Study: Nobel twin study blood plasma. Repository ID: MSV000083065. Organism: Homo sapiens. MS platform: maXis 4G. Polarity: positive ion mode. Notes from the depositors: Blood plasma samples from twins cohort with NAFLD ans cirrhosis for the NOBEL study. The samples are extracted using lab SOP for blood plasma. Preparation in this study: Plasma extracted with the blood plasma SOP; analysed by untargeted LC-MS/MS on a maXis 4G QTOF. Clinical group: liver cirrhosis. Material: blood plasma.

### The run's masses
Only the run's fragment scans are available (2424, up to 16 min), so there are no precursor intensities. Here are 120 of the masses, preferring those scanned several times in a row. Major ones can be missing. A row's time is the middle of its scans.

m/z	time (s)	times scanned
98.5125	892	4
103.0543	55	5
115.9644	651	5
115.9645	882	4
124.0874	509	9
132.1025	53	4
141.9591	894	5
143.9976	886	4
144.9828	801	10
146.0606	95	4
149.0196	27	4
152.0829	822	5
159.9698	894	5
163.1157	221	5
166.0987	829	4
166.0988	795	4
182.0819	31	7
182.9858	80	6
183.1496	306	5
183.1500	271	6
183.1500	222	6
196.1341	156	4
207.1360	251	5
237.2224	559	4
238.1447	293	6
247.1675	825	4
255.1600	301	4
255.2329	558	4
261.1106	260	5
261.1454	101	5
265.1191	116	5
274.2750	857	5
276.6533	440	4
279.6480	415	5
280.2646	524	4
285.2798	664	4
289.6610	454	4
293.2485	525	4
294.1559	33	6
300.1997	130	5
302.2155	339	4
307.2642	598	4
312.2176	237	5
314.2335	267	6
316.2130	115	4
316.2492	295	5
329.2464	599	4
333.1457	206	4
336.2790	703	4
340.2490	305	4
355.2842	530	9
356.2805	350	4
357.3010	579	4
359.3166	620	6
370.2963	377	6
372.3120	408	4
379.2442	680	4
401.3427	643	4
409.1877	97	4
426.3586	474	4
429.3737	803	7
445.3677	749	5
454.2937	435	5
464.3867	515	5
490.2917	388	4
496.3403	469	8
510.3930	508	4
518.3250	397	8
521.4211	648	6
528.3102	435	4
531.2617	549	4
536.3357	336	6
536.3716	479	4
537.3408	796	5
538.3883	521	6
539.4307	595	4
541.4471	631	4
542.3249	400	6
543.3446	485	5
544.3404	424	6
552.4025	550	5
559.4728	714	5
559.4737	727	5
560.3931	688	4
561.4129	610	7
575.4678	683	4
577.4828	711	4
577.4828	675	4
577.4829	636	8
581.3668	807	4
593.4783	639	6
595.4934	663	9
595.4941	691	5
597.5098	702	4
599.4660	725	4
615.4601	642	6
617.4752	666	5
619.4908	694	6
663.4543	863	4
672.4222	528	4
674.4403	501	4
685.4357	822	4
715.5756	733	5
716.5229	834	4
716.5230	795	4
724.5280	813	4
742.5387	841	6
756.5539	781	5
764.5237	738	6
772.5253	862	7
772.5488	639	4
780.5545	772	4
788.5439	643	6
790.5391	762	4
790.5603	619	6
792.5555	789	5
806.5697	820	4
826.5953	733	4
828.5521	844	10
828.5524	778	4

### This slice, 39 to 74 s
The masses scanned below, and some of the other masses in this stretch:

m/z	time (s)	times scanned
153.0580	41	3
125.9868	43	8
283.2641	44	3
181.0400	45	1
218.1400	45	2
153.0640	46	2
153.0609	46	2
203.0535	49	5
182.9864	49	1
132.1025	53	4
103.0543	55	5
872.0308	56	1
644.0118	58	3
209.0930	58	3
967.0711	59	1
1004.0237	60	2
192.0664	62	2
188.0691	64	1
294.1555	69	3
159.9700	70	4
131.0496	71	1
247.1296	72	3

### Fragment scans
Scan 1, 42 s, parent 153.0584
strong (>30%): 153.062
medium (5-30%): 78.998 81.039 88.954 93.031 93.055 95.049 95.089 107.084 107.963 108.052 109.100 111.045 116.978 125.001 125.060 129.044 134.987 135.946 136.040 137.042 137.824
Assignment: By mass alone: 93.055 C3H9O3+. No confident formula. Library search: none.

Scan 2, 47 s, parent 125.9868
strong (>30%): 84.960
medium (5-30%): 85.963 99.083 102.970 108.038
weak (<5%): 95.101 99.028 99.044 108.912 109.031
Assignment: Reads as inorganic or metal-containing ion. Estimated probability 0.80.

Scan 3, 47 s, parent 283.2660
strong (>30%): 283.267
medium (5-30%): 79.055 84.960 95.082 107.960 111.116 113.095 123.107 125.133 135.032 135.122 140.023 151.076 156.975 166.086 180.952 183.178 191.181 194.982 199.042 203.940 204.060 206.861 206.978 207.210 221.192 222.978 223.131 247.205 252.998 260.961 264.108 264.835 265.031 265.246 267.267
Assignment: By mass alone: 125.133 C9H17+, 79.055 C6H7+. No confident formula. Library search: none.

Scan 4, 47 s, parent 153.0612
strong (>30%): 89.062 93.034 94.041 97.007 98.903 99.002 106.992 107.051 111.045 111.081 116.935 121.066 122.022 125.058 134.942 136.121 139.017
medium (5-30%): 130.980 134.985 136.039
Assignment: No confident formula. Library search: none.

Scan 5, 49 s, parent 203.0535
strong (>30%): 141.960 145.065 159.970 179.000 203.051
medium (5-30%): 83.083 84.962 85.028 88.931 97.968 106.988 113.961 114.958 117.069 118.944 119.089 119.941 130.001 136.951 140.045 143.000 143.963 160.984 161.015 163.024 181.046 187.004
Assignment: By mass alone: 140.045 C5H6N3O2+, 85.028 C4H5O2+. No confident formula. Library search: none.

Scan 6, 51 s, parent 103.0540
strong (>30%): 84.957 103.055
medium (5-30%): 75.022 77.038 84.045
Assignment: Ion formula probably C8H7+. This scan alone may not settle the call.

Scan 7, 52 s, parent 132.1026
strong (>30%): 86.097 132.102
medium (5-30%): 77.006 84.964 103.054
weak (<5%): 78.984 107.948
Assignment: [M+H]+ of C6H13NO2; a weak lead is Leucine, CC(C)CC(N)C(=O)O or something close to it. Estimated probability 0.59. Likely class: Carboxylic acids and derivatives.
Assigned peaks: 86.097: C5H12N+ (loss of CH2O2); 132.102: precursor

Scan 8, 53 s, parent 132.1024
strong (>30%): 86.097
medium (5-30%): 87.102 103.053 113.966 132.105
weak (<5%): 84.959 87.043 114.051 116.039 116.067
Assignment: [M+H]+ of C6H13NO2; a weak lead is Leucine, CC(C)CC(N)C(=O)O or something close to it. Estimated probability 0.56. Likely class: Carboxylic acids and derivatives. This scan alone may not settle the call.
Assigned peaks: 86.097: C5H12N+ (loss of CH2O2)

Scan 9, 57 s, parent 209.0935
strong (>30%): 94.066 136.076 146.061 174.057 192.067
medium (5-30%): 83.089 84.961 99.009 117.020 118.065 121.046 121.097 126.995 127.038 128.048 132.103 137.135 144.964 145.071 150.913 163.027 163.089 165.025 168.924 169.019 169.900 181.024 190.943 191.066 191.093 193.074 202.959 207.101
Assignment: Likely formula C10H12N2O3 ([M+H]+, ion C10H13N2O3+). Estimated probability 0.80.
Assigned peaks: 94.066: C6H8N+; 99.009: C4H3O3+; 118.065: C8H8N+ (loss of C2H5NO3); 136.076: C8H10NO+ (loss of C2H3NO2); 146.061: C9H8NO+ (loss of CH5NO2); 163.027: C8H5NO3+•; 192.067: C10H10NO3+ (loss of NH3); 193.074: C10H11NO3+•
Structure candidates for C10H12N2O3 [M+H]+, most likely first: 0.10 Kynurenine, Nc1ccccc1C(=O)CC(N)C(=O)O; 0.90 not listed

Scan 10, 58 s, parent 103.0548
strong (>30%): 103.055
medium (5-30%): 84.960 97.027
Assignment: Ion formula C8H7+; adduct and structure open. May be an in-source fragment.

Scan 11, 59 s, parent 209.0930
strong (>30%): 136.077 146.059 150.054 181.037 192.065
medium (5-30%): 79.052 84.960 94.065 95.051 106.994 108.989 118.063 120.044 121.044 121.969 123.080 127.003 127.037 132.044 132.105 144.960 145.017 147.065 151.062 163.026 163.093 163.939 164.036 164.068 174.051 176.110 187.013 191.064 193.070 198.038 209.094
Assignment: [M+H]+ of C10H12N2O3; best candidate, uncertain: Kynurenine, Nc1ccccc1C(=O)CC(N)C(=O)O.

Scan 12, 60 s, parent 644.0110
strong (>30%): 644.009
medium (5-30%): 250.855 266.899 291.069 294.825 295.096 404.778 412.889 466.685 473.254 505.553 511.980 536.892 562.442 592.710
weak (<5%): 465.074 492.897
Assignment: Reads as inorganic or metal-containing ion. Estimated probability 0.65.

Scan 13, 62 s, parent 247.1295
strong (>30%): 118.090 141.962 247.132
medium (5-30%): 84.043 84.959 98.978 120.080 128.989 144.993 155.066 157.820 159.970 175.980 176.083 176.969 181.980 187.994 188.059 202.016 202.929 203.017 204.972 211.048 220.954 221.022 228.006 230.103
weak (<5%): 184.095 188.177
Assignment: Mass differences fit NH3 to 230.103. No confident formula. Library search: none.

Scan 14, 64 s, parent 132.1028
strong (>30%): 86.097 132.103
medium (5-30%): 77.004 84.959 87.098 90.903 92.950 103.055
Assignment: [M+H]+ of C6H13NO2; a weak lead is Leucine, CC(C)CC(N)C(=O)O or something close to it. Estimated probability 0.59. Likely class: Carboxylic acids and derivatives.
Assigned peaks: 86.097: C5H12N+ (loss of CH2O2); 132.103: precursor
Structure candidates for C6H13NO2 [M+H]+, most likely first: 0.29 Leucine, CC(C)CC(N)C(=O)O; 0.05 Isoleucine, CCC(C)C(N)C(=O)O; 0.66 not listed

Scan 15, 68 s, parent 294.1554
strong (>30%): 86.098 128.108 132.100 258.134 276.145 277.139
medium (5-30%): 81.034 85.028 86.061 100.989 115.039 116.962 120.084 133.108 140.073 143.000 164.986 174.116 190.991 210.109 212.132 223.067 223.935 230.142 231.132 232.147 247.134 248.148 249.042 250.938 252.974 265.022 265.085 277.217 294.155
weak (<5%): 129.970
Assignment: Ion formula C12H24NO7+; adduct and structure open.

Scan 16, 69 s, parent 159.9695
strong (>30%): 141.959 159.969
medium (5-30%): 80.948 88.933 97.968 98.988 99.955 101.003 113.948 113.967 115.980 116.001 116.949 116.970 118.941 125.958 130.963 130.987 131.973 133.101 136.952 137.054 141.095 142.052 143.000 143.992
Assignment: Reads as inorganic or metal-containing ion. Estimated probability 0.65.

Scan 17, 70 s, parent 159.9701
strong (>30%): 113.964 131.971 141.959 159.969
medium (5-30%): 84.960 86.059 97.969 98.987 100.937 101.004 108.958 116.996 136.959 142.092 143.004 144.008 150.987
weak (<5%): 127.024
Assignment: Reads as inorganic or metal-containing ion. Estimated probability 0.65.

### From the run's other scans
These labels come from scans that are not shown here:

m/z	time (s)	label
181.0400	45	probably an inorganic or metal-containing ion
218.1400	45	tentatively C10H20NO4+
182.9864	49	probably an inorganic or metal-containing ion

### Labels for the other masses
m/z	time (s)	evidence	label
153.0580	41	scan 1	no label
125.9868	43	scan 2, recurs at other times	probably an inorganic or metal-containing ion (perhaps background, or a peak's tail)
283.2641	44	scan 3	no label
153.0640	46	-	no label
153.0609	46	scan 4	no label
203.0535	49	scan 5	no label
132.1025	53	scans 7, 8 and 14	tentatively Leucine or an isomer, C6H13NO2 [M+H]+
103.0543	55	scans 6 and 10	tentatively C8H7+
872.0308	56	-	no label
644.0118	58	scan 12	probably an inorganic or metal-containing ion
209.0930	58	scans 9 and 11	tentatively Kynurenine, C10H12N2O3 [M+H]+
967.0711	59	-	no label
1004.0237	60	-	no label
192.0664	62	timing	probably [M+H-NH3]+ of the molecule that gives 209.0930 (tentatively Kynurenine)
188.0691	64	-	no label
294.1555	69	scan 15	probably C12H24NO7+
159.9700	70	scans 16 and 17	probably an inorganic or metal-containing ion
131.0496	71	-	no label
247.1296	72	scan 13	no label

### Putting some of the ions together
- At 58 s, 2 masses probably come from one molecule, tentatively Kynurenine (C10H12N2O3): 209.0930 [M+H]+ and 192.0664 [M+H-NH3]+.